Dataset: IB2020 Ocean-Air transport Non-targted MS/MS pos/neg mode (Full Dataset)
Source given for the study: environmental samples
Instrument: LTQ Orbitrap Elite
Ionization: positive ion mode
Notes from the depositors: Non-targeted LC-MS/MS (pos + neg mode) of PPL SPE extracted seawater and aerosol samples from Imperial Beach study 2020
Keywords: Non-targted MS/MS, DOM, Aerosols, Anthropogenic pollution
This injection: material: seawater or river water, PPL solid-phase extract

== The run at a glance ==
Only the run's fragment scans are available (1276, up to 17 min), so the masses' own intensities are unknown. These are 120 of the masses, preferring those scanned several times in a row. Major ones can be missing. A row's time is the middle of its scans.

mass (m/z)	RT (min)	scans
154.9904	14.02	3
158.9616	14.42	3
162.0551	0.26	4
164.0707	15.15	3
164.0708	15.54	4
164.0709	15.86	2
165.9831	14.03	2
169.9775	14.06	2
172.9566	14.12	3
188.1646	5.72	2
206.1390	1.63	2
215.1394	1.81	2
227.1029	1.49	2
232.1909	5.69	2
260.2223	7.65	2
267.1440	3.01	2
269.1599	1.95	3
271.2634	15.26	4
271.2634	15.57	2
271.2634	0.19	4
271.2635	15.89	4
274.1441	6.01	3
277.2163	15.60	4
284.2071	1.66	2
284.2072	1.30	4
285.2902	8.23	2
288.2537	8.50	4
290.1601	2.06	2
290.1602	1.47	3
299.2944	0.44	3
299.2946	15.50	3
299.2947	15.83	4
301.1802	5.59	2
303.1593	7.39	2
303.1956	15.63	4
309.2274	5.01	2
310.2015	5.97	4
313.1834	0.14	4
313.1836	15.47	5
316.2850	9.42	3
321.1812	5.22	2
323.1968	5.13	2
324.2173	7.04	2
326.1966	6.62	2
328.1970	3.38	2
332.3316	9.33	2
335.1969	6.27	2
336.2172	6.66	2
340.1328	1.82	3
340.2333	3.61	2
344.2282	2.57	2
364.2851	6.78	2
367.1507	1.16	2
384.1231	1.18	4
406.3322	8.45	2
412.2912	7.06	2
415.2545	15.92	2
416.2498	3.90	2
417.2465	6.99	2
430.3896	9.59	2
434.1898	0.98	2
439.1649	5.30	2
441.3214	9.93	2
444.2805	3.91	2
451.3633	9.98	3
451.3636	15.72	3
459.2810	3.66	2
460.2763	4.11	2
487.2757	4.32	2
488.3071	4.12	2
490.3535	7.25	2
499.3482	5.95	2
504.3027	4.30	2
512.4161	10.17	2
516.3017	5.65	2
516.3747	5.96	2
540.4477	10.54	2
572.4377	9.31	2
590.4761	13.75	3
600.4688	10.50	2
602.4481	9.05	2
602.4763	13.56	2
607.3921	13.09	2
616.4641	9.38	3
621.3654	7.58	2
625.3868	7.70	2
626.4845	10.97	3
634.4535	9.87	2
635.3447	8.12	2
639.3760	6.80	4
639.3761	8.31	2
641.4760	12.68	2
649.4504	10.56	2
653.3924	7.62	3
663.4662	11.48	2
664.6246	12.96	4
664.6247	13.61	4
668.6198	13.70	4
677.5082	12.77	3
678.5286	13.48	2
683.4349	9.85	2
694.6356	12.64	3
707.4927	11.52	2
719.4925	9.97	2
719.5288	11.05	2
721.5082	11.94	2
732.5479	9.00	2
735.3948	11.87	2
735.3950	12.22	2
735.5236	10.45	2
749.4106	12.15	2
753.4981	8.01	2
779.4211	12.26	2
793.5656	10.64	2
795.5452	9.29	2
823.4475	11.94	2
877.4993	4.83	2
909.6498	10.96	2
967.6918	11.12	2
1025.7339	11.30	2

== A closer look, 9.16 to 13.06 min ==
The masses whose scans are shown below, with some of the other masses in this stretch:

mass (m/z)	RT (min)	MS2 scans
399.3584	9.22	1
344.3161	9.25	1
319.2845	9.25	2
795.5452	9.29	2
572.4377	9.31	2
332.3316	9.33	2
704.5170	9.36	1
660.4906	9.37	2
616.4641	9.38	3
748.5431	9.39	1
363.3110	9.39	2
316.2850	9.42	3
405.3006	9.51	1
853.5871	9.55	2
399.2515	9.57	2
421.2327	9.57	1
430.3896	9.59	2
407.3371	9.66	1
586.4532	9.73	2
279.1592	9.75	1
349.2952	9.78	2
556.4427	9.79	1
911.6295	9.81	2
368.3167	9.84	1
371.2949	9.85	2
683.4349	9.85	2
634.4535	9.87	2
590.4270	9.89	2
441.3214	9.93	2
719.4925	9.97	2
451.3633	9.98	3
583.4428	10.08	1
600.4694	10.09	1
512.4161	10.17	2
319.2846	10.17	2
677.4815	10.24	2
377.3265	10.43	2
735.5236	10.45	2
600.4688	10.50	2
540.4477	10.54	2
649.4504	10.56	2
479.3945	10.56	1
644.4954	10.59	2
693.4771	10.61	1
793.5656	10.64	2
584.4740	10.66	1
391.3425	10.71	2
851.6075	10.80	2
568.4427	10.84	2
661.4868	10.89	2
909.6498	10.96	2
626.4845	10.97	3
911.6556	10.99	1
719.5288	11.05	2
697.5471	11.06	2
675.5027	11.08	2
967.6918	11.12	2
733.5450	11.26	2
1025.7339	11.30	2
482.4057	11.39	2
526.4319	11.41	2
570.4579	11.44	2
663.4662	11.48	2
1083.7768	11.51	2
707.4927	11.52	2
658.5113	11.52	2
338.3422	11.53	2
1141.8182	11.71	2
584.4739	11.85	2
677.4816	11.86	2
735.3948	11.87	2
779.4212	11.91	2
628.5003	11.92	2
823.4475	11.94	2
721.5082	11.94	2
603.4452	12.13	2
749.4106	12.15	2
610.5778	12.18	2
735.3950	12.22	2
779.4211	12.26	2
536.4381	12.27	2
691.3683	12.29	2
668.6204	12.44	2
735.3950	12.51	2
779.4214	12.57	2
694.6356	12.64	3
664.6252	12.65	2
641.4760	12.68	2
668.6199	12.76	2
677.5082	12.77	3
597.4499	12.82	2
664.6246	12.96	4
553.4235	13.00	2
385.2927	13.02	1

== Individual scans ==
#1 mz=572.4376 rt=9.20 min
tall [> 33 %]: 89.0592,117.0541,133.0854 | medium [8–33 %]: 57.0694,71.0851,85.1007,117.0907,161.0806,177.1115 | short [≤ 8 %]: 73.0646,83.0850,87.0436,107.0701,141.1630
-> Tentatively CCCCCCCCCCOCCOCCOCCOCCOCCOCCOCCOCCOCCO or a related isomer (C28H58O10, [M+NH4]+). Class: Organooxygen compounds.
Assigned peaks: m/z 57.0694 C4H9+ | m/z 71.0851 C5H11+ | m/z 83.0850 C6H11+ | m/z 85.1007 C6H13+ | m/z 87.0436 C4H7O2+ | m/z 89.0592 C4H9O2+ | m/z 107.0701 C4H11O3+ | m/z 117.0541 C5H9O3+ | m/z 117.0907 C6H13O2+ | m/z 133.0854 C6H13O3+ | m/z 141.1630 C10H21+ | m/z 161.0806 C7H13O4+ | m/z 177.1115 C8H17O4+

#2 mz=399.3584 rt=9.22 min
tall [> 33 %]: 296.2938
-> C23H47N2O3+; most likely C23H46N2O3 as [M+H]+. No structure assigned. A better scan would help confirm this.
Assigned peaks: m/z 296.2938 C19H38NO+ (C4H9NO2 lost)
Structure candidates for C23H46N2O3 [M+H]+, most likely first: pendecamaine, CCCCCCCCCCCCCCCC(=O)NCCC[N+](C)(C)CC(=O)[O-]: 32% | none of these: 68%

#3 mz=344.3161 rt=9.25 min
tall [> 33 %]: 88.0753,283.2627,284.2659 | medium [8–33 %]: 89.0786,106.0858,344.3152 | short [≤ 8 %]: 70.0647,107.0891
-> Tentatively N,N-bis(2-hydroxyethyl)hexadecanamide, CCCCCCCCCCCCCCCC(=O)N(CCO)CCO or a related isomer (C20H41NO3, [M+H]+). Class: Fatty Acyls.
Assigned peaks: m/z 70.0647 C4H8N+ | m/z 88.0753 C4H10NO+ | m/z 106.0858 C4H12NO2+ | m/z 283.2627 C18H35O2+ (C2H7NO lost) | m/z 344.3152 C20H42NO3+ precursor
Structure candidates for C20H41NO3 [M+H]+, most likely first: N,N-bis(2-hydroxyethyl)hexadecanamide, CCCCCCCCCCCCCCCC(=O)N(CCO)CCO: 50% | 2-(2-hydroxyethylamino)ethyl hexadecanoate, CCCCCCCCCCCCCCCC(=O)OCCNCCO (in silico): 4% | none of these: 46%

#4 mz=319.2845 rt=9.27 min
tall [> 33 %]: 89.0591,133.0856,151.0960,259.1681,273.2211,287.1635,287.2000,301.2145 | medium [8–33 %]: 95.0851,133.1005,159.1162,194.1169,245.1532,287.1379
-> Likely Triethylene Glycol Monododecyl Ether, CCCCCCCCCCCCOCCOCCOCCO or a close isomer (C18H38O4, [M+H]+).

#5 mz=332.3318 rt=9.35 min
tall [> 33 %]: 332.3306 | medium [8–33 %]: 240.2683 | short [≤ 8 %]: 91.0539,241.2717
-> Benzyl-dimethyl-tetradecylammonium, CCCCCCCCCCCCCC[N+](C)(C)Cc1ccccc1 or a close isomer (C23H42N, [M]+). Class: Benzene and substituted derivatives.
Assigned peaks: m/z 91.0539 C7H7+ | m/z 240.2683 C16H34N+ (C7H8 lost) | m/z 332.3306 C23H42N+ precursor

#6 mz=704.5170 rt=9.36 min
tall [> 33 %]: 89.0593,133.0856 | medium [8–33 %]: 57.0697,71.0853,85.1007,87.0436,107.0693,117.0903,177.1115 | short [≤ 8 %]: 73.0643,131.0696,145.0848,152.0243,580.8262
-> Tentatively CCCCCCCCCCOCCOCCOCCOCCOCCOCCOCCOCCOCCOCCOCCOCCO or a related isomer (C34H70O13, [M+NH4]+). Class: Organooxygen compounds.
Assigned peaks: m/z 57.0697 C4H9+ | m/z 71.0853 C5H11+ | m/z 73.0643 C4H9O+ | m/z 85.1007 C6H13+ | m/z 87.0436 C4H7O2+ | m/z 89.0593 C4H9O2+ | m/z 107.0693 C4H11O3+ | m/z 117.0903 C6H13O2+ | m/z 131.0696 C6H11O3+ | m/z 133.0856 C6H13O3+ | m/z 145.0848 C7H13O3+ | m/z 177.1115 C8H17O4+

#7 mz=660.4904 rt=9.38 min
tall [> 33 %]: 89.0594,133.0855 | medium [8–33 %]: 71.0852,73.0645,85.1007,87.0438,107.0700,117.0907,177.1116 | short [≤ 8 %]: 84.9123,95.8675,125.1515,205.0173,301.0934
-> Tentatively CCCCCCCCCCOCCOCCOCCOCCOCCOCCOCCOCCOCCOCCOCCO or a related isomer (C32H66O12, [M+NH4]+). Class: Organooxygen compounds.
Assigned peaks: m/z 71.0852 C5H11+ | m/z 73.0645 C4H9O+ | m/z 85.1007 C6H13+ | m/z 87.0438 C4H7O2+ | m/z 89.0594 C4H9O2+ | m/z 107.0700 C4H11O3+ | m/z 117.0907 C6H13O2+ | m/z 133.0855 C6H13O3+ | m/z 177.1116 C8H17O4+

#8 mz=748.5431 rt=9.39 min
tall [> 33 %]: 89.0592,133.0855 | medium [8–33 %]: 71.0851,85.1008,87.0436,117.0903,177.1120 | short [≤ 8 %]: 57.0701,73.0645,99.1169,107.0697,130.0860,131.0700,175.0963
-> Tentatively CCCCCCCCCCOCCOCCOCCOCCOCCOCCOCCOCCOCCOCCOCCOCCOCCO or a related isomer (C36H74O14, [M+NH4]+). Class: Organooxygen compounds.
Assigned peaks: m/z 57.0701 C4H9+ | m/z 71.0851 C5H11+ | m/z 73.0645 C4H9O+ | m/z 85.1008 C6H13+ | m/z 87.0436 C4H7O2+ | m/z 89.0592 C4H9O2+ | m/z 107.0697 C4H11O3+ | m/z 117.0903 C6H13O2+ | m/z 131.0700 C6H11O3+ | m/z 133.0855 C6H13O3+ | m/z 177.1120 C8H17O4+

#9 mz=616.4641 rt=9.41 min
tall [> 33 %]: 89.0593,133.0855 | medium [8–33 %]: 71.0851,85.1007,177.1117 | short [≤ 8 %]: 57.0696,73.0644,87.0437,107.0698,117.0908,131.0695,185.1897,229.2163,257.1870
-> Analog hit: Polidocanol | CCCCCCCCCCCCOCCOCCOCCOCCOCCOCCOCCOCCOCCO | [M+NH4]+ | delta +15.9949 | +O. 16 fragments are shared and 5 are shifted. So [M+NH4]+ of C30H62O11. Reads as an extra oxygen (hydroxylated or oxidized form). The scaffold is a hypothesis.
Assigned peaks: m/z 57.0696 C4H9+ | m/z 71.0851 C5H11+ | m/z 73.0644 C4H9O+ | m/z 85.1007 C6H13+ | m/z 87.0437 C4H7O2+ | m/z 89.0593 C4H9O2+ | m/z 107.0698 C4H11O3+ | m/z 117.0908 C6H13O2+ | m/z 131.0695 C6H11O3+ | m/z 133.0855 C6H13O3+ | m/z 177.1117 C8H17O4+ | m/z 185.1897 C12H25O+ | m/z 229.2163 C14H29O2+

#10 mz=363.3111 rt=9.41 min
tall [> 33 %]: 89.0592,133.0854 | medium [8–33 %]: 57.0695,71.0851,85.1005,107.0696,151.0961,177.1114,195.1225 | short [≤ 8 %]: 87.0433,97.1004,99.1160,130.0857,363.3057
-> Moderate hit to 3,6,9,12-Tetraoxatetracosan-1-ol, CCCCCCCCCCCCOCCOCCOCCOCCO; C20H42O5 as [M+H]+. The formula is firmer than the structure. Chain, branch and double-bond positions are not determined.
Assigned peaks: m/z 57.0695 C4H9+ | m/z 71.0851 C5H11+ | m/z 85.1005 C6H13+ | m/z 87.0433 C4H7O2+ | m/z 97.1004 C7H13+ | m/z 99.1160 C7H15+ | m/z 107.0696 C4H11O3+ | m/z 151.0961 C6H15O4+ | m/z 195.1225 C8H19O5+ (C12H24 lost) | m/z 363.3057 C20H43O5+ precursor

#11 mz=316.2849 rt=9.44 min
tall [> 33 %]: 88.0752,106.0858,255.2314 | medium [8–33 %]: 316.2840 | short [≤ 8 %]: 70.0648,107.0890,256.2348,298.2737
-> Likely N,N-bis(2-hydroxyethyl)tetradecanamide, CCCCCCCCCCCCCC(=O)N(CCO)CCO or a close isomer (C18H37NO3, [M+H]+). Class: Fatty Acyls.
Assigned peaks: m/z 88.0752 C4H10NO+ | m/z 106.0858 C4H12NO2+ | m/z 255.2314 C16H31O2+ (C2H7NO lost) | m/z 298.2737 C18H36NO2+ (H2O lost) | m/z 316.2840 C18H38NO3+ precursor

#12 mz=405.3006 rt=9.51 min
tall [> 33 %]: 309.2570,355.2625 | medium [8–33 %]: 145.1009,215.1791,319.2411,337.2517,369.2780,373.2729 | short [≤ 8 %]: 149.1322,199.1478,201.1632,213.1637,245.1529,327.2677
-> Putatively methyl (3alpha)-3-hydroxy-12-oxocholan-24-oate (C25H40O4, [M+H]+): COC(=O)CCC(C)C1CCC2C3CCC4CC(O)CCC4(C)C3CC(=O)C12C. Class: Lipids and lipid-like molecules / Steroids and steroid derivatives.
Assigned peaks: m/z 145.1009 C11H13+ | m/z 149.1322 C11H17+ | m/z 199.1478 C15H19+ | m/z 201.1632 C15H21+ | m/z 213.1637 C16H21+ (C9H20O4 lost) | m/z 215.1791 C16H23+ (C9H18O4 lost) | m/z 245.1529 C16H21O2+ (C9H20O2 lost) | m/z 309.2570 C23H33+ | m/z 319.2411 C24H31+ | m/z 327.2677 C23H35O+ (C2H6O3 lost) | m/z 337.2517 C24H33O+ | m/z 355.2625 C24H35O2+ | m/z 369.2780 C25H37O2+ (2 H2O lost) | m/z 373.2729 C24H37O3+ (CH4O lost)

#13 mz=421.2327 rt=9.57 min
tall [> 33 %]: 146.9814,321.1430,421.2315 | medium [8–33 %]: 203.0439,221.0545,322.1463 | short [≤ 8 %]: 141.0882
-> C18H39NaO7P+; most likely C18H39O7P as [M+Na]+. No structure assigned. Class: Organic phosphoric acids and derivatives.
Assigned peaks: m/z 146.9814 C2H5NaO4P+ | m/z 203.0439 C6H13NaO4P+ | m/z 221.0545 C6H15NaO5P+ | m/z 321.1430 C12H27NaO6P+ (C6H12O lost) | m/z 421.2315 C18H39NaO7P+ precursor
Structure candidates for C18H39O7P [M+Na]+, most likely first: Tri(butoxyethyl)phosphate, CCCCOCCOP(=O)(OCCOCCCC)OCCOCCCC: 17% | none of these: 83%

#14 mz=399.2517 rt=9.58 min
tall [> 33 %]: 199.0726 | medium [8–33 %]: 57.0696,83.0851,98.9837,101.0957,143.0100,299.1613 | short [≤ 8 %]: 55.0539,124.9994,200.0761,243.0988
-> Elutes with scan 13, and together they fit one molecule, C18H39O7P, as [M+Na]+ there and [M+H]+ here. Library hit: Tri(butoxyethyl)phosphate; C18H39O7P; [M+H]+; CCCCOCCOP(=O)(OCCOCCCC)OCCOCCCC.
Assigned peaks: m/z 57.0696 C4H9+ | m/z 83.0851 C6H11+ | m/z 98.9837 H4O4P+ | m/z 101.0957 C6H13O+ | m/z 124.9994 C2H6O4P+ | m/z 143.0100 C2H8O5P+ | m/z 199.0726 C6H16O5P+ | m/z 243.0988 C8H20O6P+ (C10H20O lost) | m/z 299.1613 C12H28O6P+ (C6H12O lost)

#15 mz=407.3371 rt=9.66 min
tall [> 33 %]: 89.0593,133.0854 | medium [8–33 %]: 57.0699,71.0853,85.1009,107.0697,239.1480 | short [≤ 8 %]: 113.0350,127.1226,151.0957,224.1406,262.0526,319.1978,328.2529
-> Level 3: C22H46O6 | [M+H]+ | Laureth-5 or isomer | CCCCCCCCCCCCOCCOCCOCCOCCOCCO Chain isomers are possible.
Assigned peaks: m/z 57.0699 C4H9+ | m/z 71.0853 C5H11+ | m/z 85.1009 C6H13+ | m/z 151.0957 C6H15O4+ | m/z 239.1480 C10H23O6+ (C12H24 lost)

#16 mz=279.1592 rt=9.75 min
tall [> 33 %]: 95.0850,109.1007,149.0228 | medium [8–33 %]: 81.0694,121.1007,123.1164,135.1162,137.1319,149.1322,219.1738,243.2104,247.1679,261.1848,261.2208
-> C16H23O4+; most likely C16H22O4 as [M+H]+. No structure assigned.
Assigned peaks: m/z 81.0694 C6H9+ (C10H14O4 lost) | m/z 95.0850 C7H11+ (C9H12O4 lost) | m/z 109.1007 C8H13+ (C8H10O4 lost) | m/z 121.1007 C9H13+ (C7H10O4 lost) | m/z 123.1164 C9H15+ (C7H8O4 lost) | m/z 135.1162 C10H15+ (C6H8O4 lost) | m/z 137.1319 C10H17+ (C6H6O4 lost) | m/z 149.0228 C8H5O3+ (C8H18O lost) | m/z 149.1322 C11H17+ (C5H6O4 lost)
Structure candidates for C16H22O4 [M+H]+, most likely first: Dibutyl phthalate, CCCCOC(=O)c1ccccc1C(=O)OCCCC: 17% | Diisobutyl phthalate, CC(C)COC(=O)c1ccccc1C(=O)OCC(C)C: 4% | MEHP, CCCCC(CC)COC(=O)c1ccccc1C(=O)O: 3% | none of these: 76%

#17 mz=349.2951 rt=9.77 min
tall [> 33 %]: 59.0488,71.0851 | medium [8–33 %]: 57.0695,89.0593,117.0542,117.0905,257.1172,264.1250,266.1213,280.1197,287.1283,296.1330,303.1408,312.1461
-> C19H41O5+; most likely C19H40O5 as [M+H]+. No structure assigned. Class: Organooxygen compounds.
Assigned peaks: m/z 57.0695 C4H9+ | m/z 59.0488 C3H7O+ | m/z 71.0851 C5H11+ | m/z 117.0542 C5H9O3+ | m/z 117.0905 C6H13O2+
Structure candidates for C19H40O5 [M+H]+, most likely first: 2-[2-[2-(2-undecoxyethoxy)ethoxy]ethoxy]ethanol, CCCCCCCCCCCOCCOCCOCCOCCO: 26% | 2-[2-[2-[2-(8-methyldecoxy)ethoxy]ethoxy]ethoxy]ethanol, CCC(C)CCCCCCCOCCOCCOCCOCCO: 5% | 2-[2-[2-[2-(3-methyldecoxy)ethoxy]ethoxy]ethoxy]ethanol, CCCCCCCC(C)CCOCCOCCOCCOCCO: 3% | 2-[2-[2-[2-(9-methyldecoxy)ethoxy]ethoxy]ethoxy]ethanol, CC(C)CCCCCCCCOCCOCCOCCOCCO: 3% | none of these: 63%

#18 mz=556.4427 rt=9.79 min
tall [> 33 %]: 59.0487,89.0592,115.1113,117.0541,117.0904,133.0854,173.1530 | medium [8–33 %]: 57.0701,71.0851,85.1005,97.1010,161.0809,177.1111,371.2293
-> C28H62NO9+; most likely C28H58O9 as [M+NH4]+. No structure assigned. Class: Organooxygen compounds.
Assigned peaks: m/z 57.0701 C4H9+ | m/z 59.0487 C3H7O+ | m/z 71.0851 C5H11+ | m/z 85.1005 C6H13+ | m/z 89.0592 C4H9O2+ | m/z 97.1010 C7H13+ | m/z 115.1113 C7H15O+ | m/z 117.0541 C5H9O3+ | m/z 117.0904 C6H13O2+ | m/z 133.0854 C6H13O3+ | m/z 161.0809 C7H13O4+ | m/z 173.1530 C10H21O2+ | m/z 177.1111 C8H17O4+

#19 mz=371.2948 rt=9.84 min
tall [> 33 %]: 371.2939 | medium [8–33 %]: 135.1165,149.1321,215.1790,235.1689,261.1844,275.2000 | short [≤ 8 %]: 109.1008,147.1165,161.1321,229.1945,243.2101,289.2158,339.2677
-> Composition C25H39O2+; not identified further. Class: Steroids and steroid derivatives.
Assigned peaks: m/z 109.1008 C8H13+ | m/z 135.1165 C10H15+ | m/z 147.1165 C11H15+ | m/z 149.1321 C11H17+ | m/z 161.1321 C12H17+ | m/z 215.1790 C16H23+ (C9H16O2 lost) | m/z 229.1945 C17H25+ (C8H14O2 lost) | m/z 235.1689 C15H23O2+ (C10H16 lost) | m/z 243.2101 C18H27+ (C7H12O2 lost) | m/z 261.1844 C17H25O2+ (C8H14 lost) | m/z 275.2000 C18H27O2+ (C7H12 lost) | m/z 289.2158 C19H29O2+ (C6H10 lost) | m/z 339.2677 C24H35O+ (CH4O lost) | m/z 371.2939 C25H39O2+ precursor

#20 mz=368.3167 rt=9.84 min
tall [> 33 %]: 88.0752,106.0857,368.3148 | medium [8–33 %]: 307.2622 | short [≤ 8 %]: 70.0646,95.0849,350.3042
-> [M+H]+ of FA 18:2 amide of diethanolamine, C22H41NO3.
Assigned peaks: m/z 70.0646 C4H8N+ | m/z 88.0752 C4H10NO+ | m/z 106.0857 C4H12NO2+ | m/z 307.2622 C20H35O2+ (C2H7NO lost) | m/z 350.3042 C22H40NO2+ (H2O lost) | m/z 368.3148 C22H42NO3+ precursor

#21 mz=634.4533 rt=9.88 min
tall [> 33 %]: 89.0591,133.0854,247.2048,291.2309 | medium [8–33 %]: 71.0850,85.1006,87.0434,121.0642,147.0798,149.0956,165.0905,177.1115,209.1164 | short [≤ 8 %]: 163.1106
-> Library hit: Nonoxynol-9; C33H60O10; [M+NH4]+; C(O)COCCOCCOCCOCCOCCOCCOCCOCCOc1ccc(CCCCCCCCC)cc1. Compound class: Phenol ethers.
Assigned peaks: m/z 71.0850 C5H11+ | m/z 85.1006 C6H13+ | m/z 87.0434 C4H7O2+ | m/z 89.0591 C4H9O2+ | m/z 121.0642 C8H9O+ | m/z 133.0854 C6H13O3+ | m/z 147.0798 C10H11O+ | m/z 149.0956 C10H13O+ | m/z 163.1106 C11H15O+ | m/z 165.0905 C10H13O2+ | m/z 177.1115 C8H17O4+ | m/z 209.1164 C12H17O3+ | m/z 247.2048 C17H27O+ | m/z 291.2309 C19H31O2+

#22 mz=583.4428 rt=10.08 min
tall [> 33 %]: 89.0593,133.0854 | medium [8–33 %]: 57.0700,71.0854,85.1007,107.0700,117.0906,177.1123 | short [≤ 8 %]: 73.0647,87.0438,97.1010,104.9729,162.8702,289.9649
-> Likely Polidocanol, CCCCCCCCCCCCOCCOCCOCCOCCOCCOCCOCCOCCOCCO or a close isomer (C30H62O10, [M+H]+). Class: Organooxygen compounds.
Assigned peaks: m/z 57.0700 C4H9+ | m/z 71.0854 C5H11+ | m/z 73.0647 C4H9O+ | m/z 85.1007 C6H13+ | m/z 87.0438 C4H7O2+ | m/z 89.0593 C4H9O2+ | m/z 97.1010 C7H13+ | m/z 107.0700 C4H11O3+ | m/z 117.0906 C6H13O2+ | m/z 133.0854 C6H13O3+ | m/z 177.1123 C8H17O4+

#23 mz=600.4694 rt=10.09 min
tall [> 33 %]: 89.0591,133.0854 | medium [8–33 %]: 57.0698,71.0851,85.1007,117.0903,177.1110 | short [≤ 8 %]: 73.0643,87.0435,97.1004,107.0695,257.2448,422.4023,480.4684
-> Elutes with scan 22, and together they fit one molecule, C30H62O10, as [M+H]+ there and [M+NH4]+ here. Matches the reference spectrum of Polidocanol. Formula C30H62O10, ion [M+NH4]+, structure CCCCCCCCCCCCOCCOCCOCCOCCOCCOCCOCCOCCOCCO. Chain, branch and double-bond positions are not determined.
Assigned peaks: m/z 57.0698 C4H9+ | m/z 71.0851 C5H11+ | m/z 73.0643 C4H9O+ | m/z 85.1007 C6H13+ | m/z 89.0591 C4H9O2+ | m/z 117.0903 C6H13O2+ | m/z 133.0854 C6H13O3+ | m/z 177.1110 C8H17O4+

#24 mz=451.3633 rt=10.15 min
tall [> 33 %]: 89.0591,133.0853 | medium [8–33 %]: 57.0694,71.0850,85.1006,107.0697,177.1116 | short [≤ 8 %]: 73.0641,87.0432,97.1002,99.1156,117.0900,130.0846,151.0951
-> Composition C24H51O7+; not identified further. Class: Organooxygen compounds.
Assigned peaks: m/z 57.0694 C4H9+ | m/z 71.0850 C5H11+ | m/z 73.0641 C4H9O+ | m/z 85.1006 C6H13+ | m/z 97.1002 C7H13+ | m/z 107.0697 C4H11O3+ | m/z 117.0900 C6H13O2+

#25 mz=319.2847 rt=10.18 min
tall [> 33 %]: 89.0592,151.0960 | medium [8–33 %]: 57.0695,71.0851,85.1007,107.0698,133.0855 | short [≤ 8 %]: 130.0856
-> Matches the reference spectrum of Triethylene Glycol Monododecyl Ether. Formula C18H38O4, ion [M+H]+, structure CCCCCCCCCCCCOCCOCCOCCO. The spectrum does not place double bonds or branches.
Assigned peaks: m/z 57.0695 C4H9+ | m/z 71.0851 C5H11+ | m/z 85.1007 C6H13+ | m/z 107.0698 C4H11O3+ | m/z 151.0960 C6H15O4+ (C12H24 lost)

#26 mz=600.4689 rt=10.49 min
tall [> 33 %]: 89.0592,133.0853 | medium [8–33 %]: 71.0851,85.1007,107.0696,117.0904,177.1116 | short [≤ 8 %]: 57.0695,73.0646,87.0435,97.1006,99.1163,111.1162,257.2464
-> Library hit: Polidocanol; C30H62O10; [M+NH4]+; CCCCCCCCCCCCOCCOCCOCCOCCOCCOCCOCCOCCOCCO. Branching and double-bond position are not determined by this spectrum. Compound class: Organic oxygen compounds > Organooxygen compounds.
Assigned peaks: m/z 57.0695 C4H9+ | m/z 71.0851 C5H11+ | m/z 73.0646 C4H9O+ | m/z 85.1007 C6H13+ | m/z 87.0435 C4H7O2+ | m/z 89.0592 C4H9O2+ | m/z 97.1006 C7H13+ | m/z 99.1163 C7H15+ | m/z 107.0696 C4H11O3+ | m/z 111.1162 C8H15+ | m/z 117.0904 C6H13O2+ | m/z 133.0853 C6H13O3+ | m/z 177.1116 C8H17O4+ | m/z 257.2464 C16H33O2+

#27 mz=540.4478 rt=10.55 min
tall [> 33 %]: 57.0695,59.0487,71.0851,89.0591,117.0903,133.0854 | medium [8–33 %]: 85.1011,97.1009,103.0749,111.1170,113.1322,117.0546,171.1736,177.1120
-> C28H62NO8+; most likely C28H58O8 as [M+NH4]+. No structure assigned.
Assigned peaks: m/z 57.0695 C4H9+ | m/z 59.0487 C3H7O+ | m/z 71.0851 C5H11+ | m/z 85.1011 C6H13+ | m/z 97.1009 C7H13+ | m/z 103.0749 C5H11O2+ | m/z 111.1170 C8H15+ | m/z 113.1322 C8H17+ | m/z 117.0546 C5H9O3+ | m/z 117.0903 C6H13O2+ | m/z 171.1736 C11H23O+

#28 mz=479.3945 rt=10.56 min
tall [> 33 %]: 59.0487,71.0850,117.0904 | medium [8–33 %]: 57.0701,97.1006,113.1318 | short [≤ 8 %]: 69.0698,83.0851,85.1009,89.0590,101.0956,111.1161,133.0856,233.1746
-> Composition C26H55O7+; not identified further.
Assigned peaks: m/z 57.0701 C4H9+ | m/z 59.0487 C3H7O+ | m/z 69.0698 C5H9+ | m/z 71.0850 C5H11+ | m/z 83.0851 C6H11+ | m/z 97.1006 C7H13+ | m/z 111.1161 C8H15+ | m/z 113.1318 C8H17+ | m/z 117.0904 C6H13O2+

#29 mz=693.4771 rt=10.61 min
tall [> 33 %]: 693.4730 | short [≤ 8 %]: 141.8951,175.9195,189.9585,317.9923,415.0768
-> Composition C34H70NaO12+; not identified further. This ion alone may not settle the call.

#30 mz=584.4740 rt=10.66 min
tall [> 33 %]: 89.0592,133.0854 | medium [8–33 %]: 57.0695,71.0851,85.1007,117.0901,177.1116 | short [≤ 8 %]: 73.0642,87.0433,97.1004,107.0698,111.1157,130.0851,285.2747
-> C30H66NO9+; most likely C30H62O9 as [M+NH4]+. No structure assigned. Class: Organooxygen compounds.
Assigned peaks: m/z 57.0695 C4H9+ | m/z 71.0851 C5H11+ | m/z 73.0642 C4H9O+ | m/z 85.1007 C6H13+ | m/z 87.0433 C4H7O2+ | m/z 89.0592 C4H9O2+ | m/z 97.1004 C7H13+ | m/z 107.0698 C4H11O3+ | m/z 117.0901 C6H13O2+ | m/z 133.0854 C6H13O3+ | m/z 177.1116 C8H17O4+
Structure candidates for C30H62O9 [M+NH4]+, most likely first: CCCCCCCCCCCCCCOCCOCCOCCOCCOCCOCCOCCOCCO: 53% | none of these: 47%

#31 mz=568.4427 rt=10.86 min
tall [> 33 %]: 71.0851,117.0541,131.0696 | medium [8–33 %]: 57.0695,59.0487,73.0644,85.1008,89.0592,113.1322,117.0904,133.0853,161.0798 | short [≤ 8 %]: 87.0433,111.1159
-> C29H62NO9+; most likely C29H58O9 as [M+NH4]+. No structure assigned.
Assigned peaks: m/z 57.0695 C4H9+ | m/z 59.0487 C3H7O+ | m/z 71.0851 C5H11+ | m/z 73.0644 C4H9O+ | m/z 85.1008 C6H13+ | m/z 87.0433 C4H7O2+ | m/z 89.0592 C4H9O2+ | m/z 111.1159 C8H15+ | m/z 113.1322 C8H17+ | m/z 117.0541 C5H9O3+ | m/z 117.0904 C6H13O2+ | m/z 131.0696 C6H11O3+ | m/z 133.0853 C6H13O3+ | m/z 161.0798 C7H13O4+

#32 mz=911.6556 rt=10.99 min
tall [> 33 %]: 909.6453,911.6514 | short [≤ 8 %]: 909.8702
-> Tentative composition C50H96KO11+. This ion alone may not settle the call.

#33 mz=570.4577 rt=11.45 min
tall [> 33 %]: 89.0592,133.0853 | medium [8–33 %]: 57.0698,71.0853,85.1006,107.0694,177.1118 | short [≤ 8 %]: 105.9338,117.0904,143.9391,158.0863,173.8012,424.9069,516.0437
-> C29H64NO9+; most likely C29H60O9 as [M+NH4]+. No structure assigned. Class: Organooxygen compounds.
Assigned peaks: m/z 57.0698 C4H9+ | m/z 71.0853 C5H11+ | m/z 85.1006 C6H13+ | m/z 89.0592 C4H9O2+ | m/z 107.0694 C4H11O3+ | m/z 117.0904 C6H13O2+ | m/z 133.0853 C6H13O3+ | m/z 177.1118 C8H17O4+
Structure candidates for C29H60O9 [M+NH4]+, most likely first: CCCCCCCCCCCCCOCCOCCOCCOCCOCCOCCOCCOCCO: 54% | CC(C)CCCCCCCCCCOCCOCCOCCOCCOCCOCCOCCOCCO: 5% | CCCCCCCCCCCC(C)OCCOCCOCCOCCOCCOCCOCCOCCO: 4% | none of these: 37%

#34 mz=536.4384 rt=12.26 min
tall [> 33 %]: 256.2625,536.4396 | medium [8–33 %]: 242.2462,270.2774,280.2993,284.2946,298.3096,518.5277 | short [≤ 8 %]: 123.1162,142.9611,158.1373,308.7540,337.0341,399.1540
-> Fragments with one fitting formula: 123.1162 C9H15+.

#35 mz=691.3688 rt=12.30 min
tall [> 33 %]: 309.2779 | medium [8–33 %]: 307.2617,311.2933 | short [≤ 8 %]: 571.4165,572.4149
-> Candidate ion formulas, none certain: C32H60NaO12S+ 0.09.

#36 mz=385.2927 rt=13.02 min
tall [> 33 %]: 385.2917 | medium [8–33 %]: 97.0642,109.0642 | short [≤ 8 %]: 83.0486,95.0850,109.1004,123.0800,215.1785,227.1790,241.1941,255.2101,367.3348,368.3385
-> Fragments with one fitting formula: 123.0800 C8H11O+, 109.1004 C8H13+, 109.0642 C7H9O+, 97.0642 C6H9O+, 95.0850 C7H11+, 83.0486 C5H7O+.

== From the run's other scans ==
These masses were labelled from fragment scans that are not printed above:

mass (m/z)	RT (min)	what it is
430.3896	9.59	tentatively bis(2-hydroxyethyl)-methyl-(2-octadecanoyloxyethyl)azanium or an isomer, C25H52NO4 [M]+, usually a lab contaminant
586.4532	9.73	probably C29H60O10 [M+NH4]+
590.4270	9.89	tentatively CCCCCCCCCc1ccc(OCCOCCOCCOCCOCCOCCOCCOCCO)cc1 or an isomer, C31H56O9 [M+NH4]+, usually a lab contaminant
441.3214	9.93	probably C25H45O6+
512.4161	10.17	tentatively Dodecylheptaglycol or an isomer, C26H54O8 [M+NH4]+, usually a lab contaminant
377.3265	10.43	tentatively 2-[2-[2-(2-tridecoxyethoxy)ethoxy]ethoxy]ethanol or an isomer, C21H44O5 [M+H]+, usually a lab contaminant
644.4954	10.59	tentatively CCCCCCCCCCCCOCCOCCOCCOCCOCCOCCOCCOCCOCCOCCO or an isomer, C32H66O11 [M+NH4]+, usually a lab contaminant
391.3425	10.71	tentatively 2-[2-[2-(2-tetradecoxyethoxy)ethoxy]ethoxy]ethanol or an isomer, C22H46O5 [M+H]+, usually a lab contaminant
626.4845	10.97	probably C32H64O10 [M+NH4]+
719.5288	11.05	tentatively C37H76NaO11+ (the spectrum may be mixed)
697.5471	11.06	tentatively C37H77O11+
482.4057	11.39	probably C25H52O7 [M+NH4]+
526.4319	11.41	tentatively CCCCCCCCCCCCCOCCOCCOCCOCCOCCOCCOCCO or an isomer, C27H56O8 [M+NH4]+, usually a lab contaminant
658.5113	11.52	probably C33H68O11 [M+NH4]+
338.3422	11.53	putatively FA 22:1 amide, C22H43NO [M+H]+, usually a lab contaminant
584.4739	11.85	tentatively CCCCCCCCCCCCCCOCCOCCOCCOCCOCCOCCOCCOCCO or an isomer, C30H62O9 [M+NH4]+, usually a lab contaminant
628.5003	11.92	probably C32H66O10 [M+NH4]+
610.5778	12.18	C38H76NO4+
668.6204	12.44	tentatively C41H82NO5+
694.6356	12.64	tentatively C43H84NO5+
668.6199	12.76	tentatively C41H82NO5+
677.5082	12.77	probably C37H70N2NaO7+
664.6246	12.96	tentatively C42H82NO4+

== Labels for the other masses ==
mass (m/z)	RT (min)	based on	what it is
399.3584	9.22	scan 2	probably C23H46N2O3 [M+H]+
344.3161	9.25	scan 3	tentatively N,N-bis(2-hydroxyethyl)hexadecanamide or an isomer, C20H41NO3 [M+H]+, usually a lab contaminant
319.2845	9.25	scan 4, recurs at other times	likely Triethylene Glycol Monododecyl Ether or an isomer, C18H38O4 [M+H]+, usually a lab contaminant (perhaps background, or a peak's tail)
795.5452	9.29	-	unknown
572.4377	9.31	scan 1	tentatively CCCCCCCCCCOCCOCCOCCOCCOCCOCCOCCOCCOCCO or an isomer, C28H58O10 [M+NH4]+, usually a lab contaminant
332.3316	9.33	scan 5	Benzyl-dimethyl-tetradecylammonium or an isomer, C23H42N [M]+, usually a lab contaminant
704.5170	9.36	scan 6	tentatively CCCCCCCCCCOCCOCCOCCOCCOCCOCCOCCOCCOCCOCCOCCOCCO or an isomer, C34H70O13 [M+NH4]+, usually a lab contaminant
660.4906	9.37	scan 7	tentatively CCCCCCCCCCOCCOCCOCCOCCOCCOCCOCCOCCOCCOCCOCCO or an isomer, C32H66O12 [M+NH4]+, usually a lab contaminant
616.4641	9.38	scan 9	probably C30H62O11 [M+NH4]+
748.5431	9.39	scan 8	tentatively CCCCCCCCCCOCCOCCOCCOCCOCCOCCOCCOCCOCCOCCOCCOCCOCCO or an isomer, C36H74O14 [M+NH4]+, usually a lab contaminant
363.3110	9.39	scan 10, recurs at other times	tentatively 3,6,9,12-Tetraoxatetracosan-1-ol or an isomer, C20H42O5 [M+H]+, usually a lab contaminant (perhaps background, or a peak's tail)
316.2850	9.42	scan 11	likely N,N-bis(2-hydroxyethyl)tetradecanamide or an isomer, C18H37NO3 [M+H]+, usually a lab contaminant
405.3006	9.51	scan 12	putatively methyl (3alpha)-3-hydroxy-12-oxocholan-24-oate, C25H40O4 [M+H]+
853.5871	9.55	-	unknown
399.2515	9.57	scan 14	putatively Tri(butoxyethyl)phosphate, C18H39O7P [M+H]+, usually a lab contaminant
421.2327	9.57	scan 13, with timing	probably [M+Na]+ of the molecule that gives 399.2515 (putatively Tri(butoxyethyl)phosphate), usually a lab contaminant
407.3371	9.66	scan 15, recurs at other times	tentatively Laureth-5 or an isomer, C22H46O6 [M+H]+, usually a lab contaminant (perhaps background, or a peak's tail)
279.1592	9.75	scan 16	probably C16H22O4 [M+H]+
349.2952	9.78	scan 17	probably C19H40O5 [M+H]+
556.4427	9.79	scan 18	probably C28H58O9 [M+NH4]+, in a PEG-type series, so probably a contaminant
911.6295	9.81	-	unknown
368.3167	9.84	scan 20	FA 18:2 amide of diethanolamine, C22H41NO3 [M+H]+, usually a lab contaminant
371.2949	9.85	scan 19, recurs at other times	C25H39O2+ (perhaps background, or a peak's tail)
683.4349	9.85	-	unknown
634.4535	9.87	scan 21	putatively Nonoxynol-9, C33H60O10 [M+NH4]+, usually a lab contaminant
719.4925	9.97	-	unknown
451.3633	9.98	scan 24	C24H51O7+
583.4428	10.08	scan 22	likely Polidocanol or an isomer, C30H62O10 [M+H]+, usually a lab contaminant
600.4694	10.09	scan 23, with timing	probably [M+NH4]+ of the molecule that gives 583.4428 (likely Polidocanol or an isomer), usually a lab contaminant
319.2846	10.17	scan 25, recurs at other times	putatively Triethylene Glycol Monododecyl Ether or an isomer, C18H38O4 [M+H]+, usually a lab contaminant (perhaps background, or a peak's tail)
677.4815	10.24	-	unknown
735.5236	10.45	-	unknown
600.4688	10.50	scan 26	putatively Polidocanol or an isomer, C30H62O10 [M+NH4]+, usually a lab contaminant
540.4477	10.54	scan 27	probably C28H58O8 [M+NH4]+
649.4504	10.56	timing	probably [M+Na]+ of the molecule that gives 644.4954 (tentatively CCCCCCCCCCCCOCCOCCOCCOCCOCCOCCOCCOCCOCCOCCO or an isomer), usually a lab contaminant
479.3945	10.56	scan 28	C26H55O7+
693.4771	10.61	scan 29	probably C34H70NaO12+
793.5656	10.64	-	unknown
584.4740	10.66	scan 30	probably C30H62O9 [M+NH4]+
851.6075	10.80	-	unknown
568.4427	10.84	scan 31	probably C29H58O9 [M+NH4]+
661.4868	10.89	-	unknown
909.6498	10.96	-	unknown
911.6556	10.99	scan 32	tentatively C50H96KO11+
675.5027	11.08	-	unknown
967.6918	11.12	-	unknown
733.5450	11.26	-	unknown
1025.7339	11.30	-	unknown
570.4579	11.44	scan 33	probably C29H60O9 [M+NH4]+
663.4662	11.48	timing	probably [M+Na]+ of the molecule that gives 658.5113 (C33H68O11)
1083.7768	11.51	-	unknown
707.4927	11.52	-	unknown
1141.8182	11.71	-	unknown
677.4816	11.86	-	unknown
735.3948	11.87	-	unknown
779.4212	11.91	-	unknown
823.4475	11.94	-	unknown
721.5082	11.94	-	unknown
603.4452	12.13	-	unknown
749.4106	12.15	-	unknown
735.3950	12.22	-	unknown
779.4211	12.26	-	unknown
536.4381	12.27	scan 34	unknown
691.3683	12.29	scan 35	unknown
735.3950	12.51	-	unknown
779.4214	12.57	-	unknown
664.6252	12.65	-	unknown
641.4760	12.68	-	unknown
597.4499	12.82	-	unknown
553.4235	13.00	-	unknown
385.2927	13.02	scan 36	unknown

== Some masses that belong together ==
- At 9.57 min, 2 masses probably come from one molecule, putatively Tri(butoxyethyl)phosphate (C18H39O7P), usually a lab contaminant: 399.2515 [M+H]+ and 421.2327 [M+Na]+.
- At 10.08 min, 2 masses probably come from one molecule, likely Polidocanol or an isomer (C30H62O10), usually a lab contaminant: 583.4428 [M+H]+ and 600.4694 [M+NH4]+.
- At 10.59 min, 2 masses probably come from one molecule, tentatively CCCCCCCCCCCCOCCOCCOCCOCCOCCOCCOCCOCCOCCOCCO or an isomer (C32H66O11), usually a lab contaminant: 644.4954 [M+NH4]+ and 649.4504 [M+Na]+.
- At 11.52 min, 2 masses probably come from one molecule, C33H68O11: 658.5113 [M+NH4]+ and 663.4662 [M+Na]+.